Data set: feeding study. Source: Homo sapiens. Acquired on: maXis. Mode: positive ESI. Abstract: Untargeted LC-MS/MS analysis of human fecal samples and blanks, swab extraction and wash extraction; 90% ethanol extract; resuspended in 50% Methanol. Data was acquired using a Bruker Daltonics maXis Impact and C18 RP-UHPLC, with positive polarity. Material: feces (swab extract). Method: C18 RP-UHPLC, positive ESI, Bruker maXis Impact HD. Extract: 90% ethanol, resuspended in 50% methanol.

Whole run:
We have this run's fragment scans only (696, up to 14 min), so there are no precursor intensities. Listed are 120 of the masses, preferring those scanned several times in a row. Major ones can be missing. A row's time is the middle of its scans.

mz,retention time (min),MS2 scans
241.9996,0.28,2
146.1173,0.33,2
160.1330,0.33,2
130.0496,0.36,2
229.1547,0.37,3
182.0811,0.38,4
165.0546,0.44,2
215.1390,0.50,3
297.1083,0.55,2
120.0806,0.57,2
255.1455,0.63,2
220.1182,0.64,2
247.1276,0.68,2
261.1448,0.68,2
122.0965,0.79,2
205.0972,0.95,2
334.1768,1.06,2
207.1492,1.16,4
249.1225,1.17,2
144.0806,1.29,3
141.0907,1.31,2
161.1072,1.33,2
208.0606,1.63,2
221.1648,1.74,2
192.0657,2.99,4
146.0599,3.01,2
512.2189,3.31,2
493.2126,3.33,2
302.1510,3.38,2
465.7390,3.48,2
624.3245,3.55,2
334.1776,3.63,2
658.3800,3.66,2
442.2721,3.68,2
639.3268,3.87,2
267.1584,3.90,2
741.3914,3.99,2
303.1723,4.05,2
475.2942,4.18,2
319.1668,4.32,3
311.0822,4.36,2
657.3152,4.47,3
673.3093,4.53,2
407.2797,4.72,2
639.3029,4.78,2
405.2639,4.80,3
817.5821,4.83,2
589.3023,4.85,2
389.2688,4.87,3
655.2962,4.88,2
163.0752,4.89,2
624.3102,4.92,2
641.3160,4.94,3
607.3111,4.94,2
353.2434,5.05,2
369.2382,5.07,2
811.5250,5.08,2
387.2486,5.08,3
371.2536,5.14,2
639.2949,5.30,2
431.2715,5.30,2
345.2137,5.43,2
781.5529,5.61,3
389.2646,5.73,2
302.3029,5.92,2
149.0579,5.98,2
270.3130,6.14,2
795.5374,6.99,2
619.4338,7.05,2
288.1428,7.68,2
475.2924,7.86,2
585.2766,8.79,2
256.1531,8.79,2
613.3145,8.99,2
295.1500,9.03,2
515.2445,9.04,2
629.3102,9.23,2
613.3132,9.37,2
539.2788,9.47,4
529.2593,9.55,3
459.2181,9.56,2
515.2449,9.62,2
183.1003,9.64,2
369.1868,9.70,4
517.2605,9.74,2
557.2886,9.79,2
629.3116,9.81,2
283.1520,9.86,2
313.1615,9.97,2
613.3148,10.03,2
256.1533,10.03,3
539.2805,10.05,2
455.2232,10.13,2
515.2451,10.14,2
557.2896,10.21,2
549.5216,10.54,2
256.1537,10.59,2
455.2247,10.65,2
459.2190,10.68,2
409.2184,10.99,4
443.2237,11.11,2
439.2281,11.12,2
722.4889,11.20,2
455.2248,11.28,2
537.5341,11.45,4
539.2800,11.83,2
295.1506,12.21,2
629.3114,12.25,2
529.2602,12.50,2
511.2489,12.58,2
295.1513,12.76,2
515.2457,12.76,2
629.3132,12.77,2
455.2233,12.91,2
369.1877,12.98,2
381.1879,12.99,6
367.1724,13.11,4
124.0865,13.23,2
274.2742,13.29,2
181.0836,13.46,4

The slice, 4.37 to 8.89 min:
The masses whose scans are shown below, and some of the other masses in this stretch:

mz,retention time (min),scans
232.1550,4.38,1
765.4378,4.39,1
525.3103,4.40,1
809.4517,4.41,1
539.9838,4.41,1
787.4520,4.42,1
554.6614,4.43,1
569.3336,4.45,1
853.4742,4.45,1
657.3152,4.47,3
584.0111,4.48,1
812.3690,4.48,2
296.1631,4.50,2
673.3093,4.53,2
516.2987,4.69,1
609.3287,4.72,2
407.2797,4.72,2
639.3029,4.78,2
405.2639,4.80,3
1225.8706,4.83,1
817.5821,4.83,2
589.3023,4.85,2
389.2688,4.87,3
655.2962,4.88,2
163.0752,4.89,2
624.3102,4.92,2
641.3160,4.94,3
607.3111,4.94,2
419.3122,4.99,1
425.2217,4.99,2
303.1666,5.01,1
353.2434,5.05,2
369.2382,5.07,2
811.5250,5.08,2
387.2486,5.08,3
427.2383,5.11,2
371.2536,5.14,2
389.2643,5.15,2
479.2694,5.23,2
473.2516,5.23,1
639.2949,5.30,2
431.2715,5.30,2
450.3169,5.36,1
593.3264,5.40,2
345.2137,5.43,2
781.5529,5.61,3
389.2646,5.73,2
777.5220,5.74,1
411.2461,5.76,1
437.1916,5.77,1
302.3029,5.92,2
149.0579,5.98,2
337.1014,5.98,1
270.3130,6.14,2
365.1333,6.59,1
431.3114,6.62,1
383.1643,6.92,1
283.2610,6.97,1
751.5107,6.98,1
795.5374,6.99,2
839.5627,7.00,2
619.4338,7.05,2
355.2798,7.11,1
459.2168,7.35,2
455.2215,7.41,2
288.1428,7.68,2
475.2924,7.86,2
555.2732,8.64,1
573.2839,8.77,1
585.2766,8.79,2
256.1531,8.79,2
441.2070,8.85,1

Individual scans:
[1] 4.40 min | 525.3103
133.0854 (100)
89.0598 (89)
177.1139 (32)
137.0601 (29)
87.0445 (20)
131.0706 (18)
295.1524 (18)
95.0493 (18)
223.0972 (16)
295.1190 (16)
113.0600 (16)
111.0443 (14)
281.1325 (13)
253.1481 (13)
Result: Small ions: 131.0706 C6H11O3+, 113.0600 C6H9O2+, 111.0443 C6H7O2+, 95.0493 C6H7O+, 89.0598 C4H9O2+, 87.0445 C4H7O2+. Possible markers: 89.0598 (polyethylene glycol unit).

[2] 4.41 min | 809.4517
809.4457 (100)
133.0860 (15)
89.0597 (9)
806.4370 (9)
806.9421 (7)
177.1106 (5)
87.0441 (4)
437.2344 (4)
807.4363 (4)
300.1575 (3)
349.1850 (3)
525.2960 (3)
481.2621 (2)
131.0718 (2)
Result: Small ions: 133.0860 C6H13O3+, 89.0597 C4H9O2+, 87.0441 C4H7O2+. Possible markers: 133.0860 (polyethylene glycol unit), 89.0597 (polyethylene glycol unit).

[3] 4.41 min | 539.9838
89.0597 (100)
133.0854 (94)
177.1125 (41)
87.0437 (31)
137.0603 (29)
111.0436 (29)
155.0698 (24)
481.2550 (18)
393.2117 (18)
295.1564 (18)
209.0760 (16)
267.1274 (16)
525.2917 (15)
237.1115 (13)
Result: Small ions: 89.0597 C4H9O2+, 87.0437 C4H7O2+. Possible markers: 89.0597 (polyethylene glycol unit).

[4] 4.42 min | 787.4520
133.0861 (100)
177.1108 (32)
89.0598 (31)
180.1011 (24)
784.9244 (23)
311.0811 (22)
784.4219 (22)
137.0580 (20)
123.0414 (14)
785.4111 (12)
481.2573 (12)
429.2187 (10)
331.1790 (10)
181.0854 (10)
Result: Small ions: 133.0861 C6H13O3+, 89.0598 C4H9O2+. Possible markers: 133.0861 (polyethylene glycol unit), 89.0598 (polyethylene glycol unit).

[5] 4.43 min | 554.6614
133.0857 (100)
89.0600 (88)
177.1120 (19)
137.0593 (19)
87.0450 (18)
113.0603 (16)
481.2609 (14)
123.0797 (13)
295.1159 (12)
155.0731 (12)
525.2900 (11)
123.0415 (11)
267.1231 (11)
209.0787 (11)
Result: Small ions: 113.0603 C6H9O2+, 89.0600 C4H9O2+. Possible markers: 89.0600 (polyethylene glycol unit).

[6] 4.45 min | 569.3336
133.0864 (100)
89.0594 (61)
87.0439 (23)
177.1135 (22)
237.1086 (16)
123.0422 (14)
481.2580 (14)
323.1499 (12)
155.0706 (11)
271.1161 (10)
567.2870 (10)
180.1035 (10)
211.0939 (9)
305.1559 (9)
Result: Small ions: 155.0706 C8H11O3+, 133.0864 C6H13O3+, 89.0594 C4H9O2+, 87.0439 C4H7O2+. Possible markers: 133.0864 (polyethylene glycol unit), 89.0594 (polyethylene glycol unit).

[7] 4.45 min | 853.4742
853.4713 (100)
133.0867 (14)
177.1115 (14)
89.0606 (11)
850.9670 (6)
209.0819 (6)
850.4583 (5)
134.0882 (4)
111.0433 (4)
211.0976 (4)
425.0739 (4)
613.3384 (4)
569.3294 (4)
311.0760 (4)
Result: No annotation.

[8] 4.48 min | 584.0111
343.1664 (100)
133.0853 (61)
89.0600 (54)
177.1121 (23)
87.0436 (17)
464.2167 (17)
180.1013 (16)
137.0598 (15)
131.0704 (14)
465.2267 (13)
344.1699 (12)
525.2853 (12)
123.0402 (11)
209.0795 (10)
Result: Small ions: 131.0704 C6H11O3+, 89.0600 C4H9O2+, 87.0436 C4H7O2+. Possible markers: 89.0600 (polyethylene glycol unit).

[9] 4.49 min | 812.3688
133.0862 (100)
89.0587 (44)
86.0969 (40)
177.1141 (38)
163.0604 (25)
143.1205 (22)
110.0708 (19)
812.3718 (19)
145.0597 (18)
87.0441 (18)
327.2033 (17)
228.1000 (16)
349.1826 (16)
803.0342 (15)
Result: Small ions: 133.0862 C6H13O3+, 110.0708 C5H8N3+, 87.0441 C4H7O2+, 86.0969 C5H12N+. Possible markers: 133.0862 (polyethylene glycol unit), 110.0708 (histidine immonium), 86.0969 (leucine or isoleucine immonium).

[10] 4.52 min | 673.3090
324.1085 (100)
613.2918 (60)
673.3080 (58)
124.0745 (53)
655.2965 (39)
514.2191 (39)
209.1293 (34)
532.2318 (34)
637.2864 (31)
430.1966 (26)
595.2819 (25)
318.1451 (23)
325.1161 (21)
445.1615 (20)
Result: Losses from the precursor: H2O to 655.2965, 2 H2O to 637.2864.

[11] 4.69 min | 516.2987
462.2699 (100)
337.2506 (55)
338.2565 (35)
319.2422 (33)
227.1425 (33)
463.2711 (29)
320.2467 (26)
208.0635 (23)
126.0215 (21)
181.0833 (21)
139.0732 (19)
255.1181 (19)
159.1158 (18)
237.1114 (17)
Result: Ion formula C26H46NO7S+; adduct and structure open.

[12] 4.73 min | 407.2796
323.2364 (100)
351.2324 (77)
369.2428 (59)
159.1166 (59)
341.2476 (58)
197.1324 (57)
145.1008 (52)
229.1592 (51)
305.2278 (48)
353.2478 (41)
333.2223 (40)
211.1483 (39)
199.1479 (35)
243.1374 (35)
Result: Likely formula C24H38O5 ([M+H]+, ion C24H39O5+). Class: Steroids and steroid derivatives.
Chance of each structure for C24H38O5 [M+H]+: 3beta,7alpha,12alpha-Trihydroxychol-5-en-24-oic Acid, CC(CCC(=O)O)C1CCC2C3C(O)C=C4CC(O)CCC4(C)C3CC(O)C12C (0.10); something else (0.90)
Peak assignments: 145.1008 C11H13+; 159.1166 C12H15+; 197.1324 C15H17+; 199.1479 C15H19+; 211.1483 C16H19+; 229.1592 C16H21O+; 323.2364 C23H31O+; 341.2476 C23H33O2+; 353.2478 C24H33O2+ (3 H2O lost)

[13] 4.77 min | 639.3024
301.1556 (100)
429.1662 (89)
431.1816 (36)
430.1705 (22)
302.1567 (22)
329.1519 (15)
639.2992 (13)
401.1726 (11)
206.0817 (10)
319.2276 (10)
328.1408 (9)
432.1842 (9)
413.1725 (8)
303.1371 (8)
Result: Tentative formulas, best first: C33H43N4O9+, score 0.09.

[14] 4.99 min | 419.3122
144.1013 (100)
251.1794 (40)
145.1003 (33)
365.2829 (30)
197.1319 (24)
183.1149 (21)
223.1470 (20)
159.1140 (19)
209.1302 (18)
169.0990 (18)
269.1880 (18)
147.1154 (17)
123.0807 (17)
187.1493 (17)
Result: Small ions: 145.1003 C11H13+.

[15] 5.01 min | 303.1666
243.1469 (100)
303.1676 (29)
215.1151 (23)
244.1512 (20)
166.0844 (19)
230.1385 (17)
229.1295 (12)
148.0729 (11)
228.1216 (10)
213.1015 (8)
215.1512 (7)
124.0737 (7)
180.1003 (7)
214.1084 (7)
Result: Tentative formulas, best first: C12H23N4O5+, score 0.74. If right, neutral C12H22N4O5, [M+H]+. Assuming C12H23N4O5+: fragment formulas: 230.1385 C11H20NO4+, 229.1295 C9H17N4O3+.

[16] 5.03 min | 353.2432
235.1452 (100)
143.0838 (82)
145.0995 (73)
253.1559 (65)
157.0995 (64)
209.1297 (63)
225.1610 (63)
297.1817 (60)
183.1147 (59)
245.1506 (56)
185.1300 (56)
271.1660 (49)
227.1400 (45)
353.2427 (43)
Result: Losses from the precursor: C4H8 to 297.1817.

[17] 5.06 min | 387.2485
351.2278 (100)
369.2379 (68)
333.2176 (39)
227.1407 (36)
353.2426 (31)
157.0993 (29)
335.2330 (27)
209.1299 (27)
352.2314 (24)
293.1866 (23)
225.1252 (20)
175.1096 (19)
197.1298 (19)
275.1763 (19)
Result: Tentative composition C19H35N2O6+.

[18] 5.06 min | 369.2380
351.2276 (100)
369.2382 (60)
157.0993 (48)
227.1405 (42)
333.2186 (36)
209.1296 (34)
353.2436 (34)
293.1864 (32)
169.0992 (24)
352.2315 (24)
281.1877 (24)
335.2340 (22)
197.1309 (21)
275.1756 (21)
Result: Tentative composition C19H33N2O5+. This ion alone may not settle the call.

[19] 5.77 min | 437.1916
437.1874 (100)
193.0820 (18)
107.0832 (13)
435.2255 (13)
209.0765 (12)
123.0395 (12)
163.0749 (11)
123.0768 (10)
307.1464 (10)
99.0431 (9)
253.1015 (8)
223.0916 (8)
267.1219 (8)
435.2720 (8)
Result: Unknown.

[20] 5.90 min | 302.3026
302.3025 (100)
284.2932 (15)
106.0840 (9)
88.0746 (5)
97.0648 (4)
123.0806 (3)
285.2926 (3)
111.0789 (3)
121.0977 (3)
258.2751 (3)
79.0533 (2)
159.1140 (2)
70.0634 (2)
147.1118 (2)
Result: Small ions: 97.0648 C6H9O+.

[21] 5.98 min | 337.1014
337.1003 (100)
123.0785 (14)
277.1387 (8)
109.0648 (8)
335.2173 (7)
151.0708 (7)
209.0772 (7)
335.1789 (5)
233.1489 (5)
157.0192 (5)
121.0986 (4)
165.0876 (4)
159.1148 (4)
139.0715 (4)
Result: Small ions: 109.0648 C7H9O+.

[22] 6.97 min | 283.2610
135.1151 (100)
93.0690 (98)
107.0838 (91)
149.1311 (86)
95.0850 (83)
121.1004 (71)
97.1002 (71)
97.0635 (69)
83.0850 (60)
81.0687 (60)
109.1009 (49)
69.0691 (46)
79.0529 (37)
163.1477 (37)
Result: Small ions: 109.1009 C8H13+, 95.0850 C7H11+, 83.0850 C6H11+, 69.0691 C5H9+.

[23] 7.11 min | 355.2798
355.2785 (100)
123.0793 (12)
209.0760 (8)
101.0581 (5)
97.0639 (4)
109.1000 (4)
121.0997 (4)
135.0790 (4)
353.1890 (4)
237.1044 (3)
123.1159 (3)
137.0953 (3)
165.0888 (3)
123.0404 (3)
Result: Small ions: 123.1159 C9H15+.

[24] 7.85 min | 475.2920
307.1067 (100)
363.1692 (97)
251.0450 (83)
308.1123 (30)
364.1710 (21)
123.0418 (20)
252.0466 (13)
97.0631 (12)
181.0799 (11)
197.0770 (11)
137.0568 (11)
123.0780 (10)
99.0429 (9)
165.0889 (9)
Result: No confident match or formula.

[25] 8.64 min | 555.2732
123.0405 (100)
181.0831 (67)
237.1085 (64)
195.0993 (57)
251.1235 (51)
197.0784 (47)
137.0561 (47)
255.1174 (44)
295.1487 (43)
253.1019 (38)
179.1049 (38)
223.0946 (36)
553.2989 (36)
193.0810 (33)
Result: Unassigned.

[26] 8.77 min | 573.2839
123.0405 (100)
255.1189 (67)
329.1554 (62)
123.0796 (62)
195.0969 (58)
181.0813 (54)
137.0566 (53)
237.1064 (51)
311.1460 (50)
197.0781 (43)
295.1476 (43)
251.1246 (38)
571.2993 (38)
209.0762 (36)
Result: Unknown.

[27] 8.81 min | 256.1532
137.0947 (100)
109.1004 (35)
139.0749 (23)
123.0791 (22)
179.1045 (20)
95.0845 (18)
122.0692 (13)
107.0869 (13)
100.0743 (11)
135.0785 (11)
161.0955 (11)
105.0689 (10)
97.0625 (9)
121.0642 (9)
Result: Tentative composition C13H22NO4+. A better scan would help confirm this.

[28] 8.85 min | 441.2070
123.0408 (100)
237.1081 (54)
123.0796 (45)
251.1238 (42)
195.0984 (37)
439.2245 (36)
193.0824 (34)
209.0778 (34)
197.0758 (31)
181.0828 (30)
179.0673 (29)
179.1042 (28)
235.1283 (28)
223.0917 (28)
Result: Unassigned.

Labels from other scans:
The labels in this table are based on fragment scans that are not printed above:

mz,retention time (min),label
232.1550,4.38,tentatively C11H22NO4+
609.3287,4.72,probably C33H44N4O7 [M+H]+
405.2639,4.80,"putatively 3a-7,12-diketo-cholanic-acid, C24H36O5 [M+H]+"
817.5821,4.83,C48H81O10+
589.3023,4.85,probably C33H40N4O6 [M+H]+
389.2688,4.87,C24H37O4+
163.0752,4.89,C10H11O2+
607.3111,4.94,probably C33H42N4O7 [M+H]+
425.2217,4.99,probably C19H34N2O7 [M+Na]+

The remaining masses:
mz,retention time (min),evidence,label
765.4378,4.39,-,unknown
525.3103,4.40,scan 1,unknown
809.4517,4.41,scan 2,unknown
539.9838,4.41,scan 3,unknown
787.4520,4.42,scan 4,unknown
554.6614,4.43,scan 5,unknown
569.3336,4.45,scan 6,unknown
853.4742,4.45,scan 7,unknown
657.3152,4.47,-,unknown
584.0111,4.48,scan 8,unknown
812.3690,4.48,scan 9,unknown
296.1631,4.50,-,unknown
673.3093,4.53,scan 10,unknown
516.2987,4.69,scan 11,probably C26H46NO7S+
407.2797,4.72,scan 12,probably C24H38O5 [M+H]+
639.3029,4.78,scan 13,unknown
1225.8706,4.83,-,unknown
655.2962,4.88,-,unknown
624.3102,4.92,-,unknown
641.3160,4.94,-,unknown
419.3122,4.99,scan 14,unknown
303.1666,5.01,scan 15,unknown
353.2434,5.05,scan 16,unknown
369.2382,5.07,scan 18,tentatively C19H33N2O5+
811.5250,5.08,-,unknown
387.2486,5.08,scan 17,tentatively C19H35N2O6+
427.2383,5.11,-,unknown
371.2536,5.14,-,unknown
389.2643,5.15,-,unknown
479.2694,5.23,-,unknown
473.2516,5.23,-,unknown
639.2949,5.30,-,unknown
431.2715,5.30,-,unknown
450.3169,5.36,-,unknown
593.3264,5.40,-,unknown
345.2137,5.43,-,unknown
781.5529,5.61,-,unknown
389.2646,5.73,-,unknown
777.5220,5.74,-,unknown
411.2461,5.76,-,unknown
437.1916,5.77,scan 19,unknown
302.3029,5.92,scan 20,unknown
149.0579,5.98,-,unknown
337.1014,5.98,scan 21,unknown
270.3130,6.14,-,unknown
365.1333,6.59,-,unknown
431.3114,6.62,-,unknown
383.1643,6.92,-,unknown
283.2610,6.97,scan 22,unknown
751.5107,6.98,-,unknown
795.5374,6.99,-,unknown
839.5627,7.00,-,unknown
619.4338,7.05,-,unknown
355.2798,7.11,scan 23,unknown
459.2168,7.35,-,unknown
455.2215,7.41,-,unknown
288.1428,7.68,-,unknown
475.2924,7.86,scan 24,unknown
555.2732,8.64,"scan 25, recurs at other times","unknown (perhaps background, or a peak's tail)"
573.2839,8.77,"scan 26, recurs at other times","unknown (perhaps background, or a peak's tail)"
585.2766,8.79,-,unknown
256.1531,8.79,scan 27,tentatively C13H22NO4+
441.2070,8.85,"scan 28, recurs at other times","unknown (perhaps background, or a peak's tail)"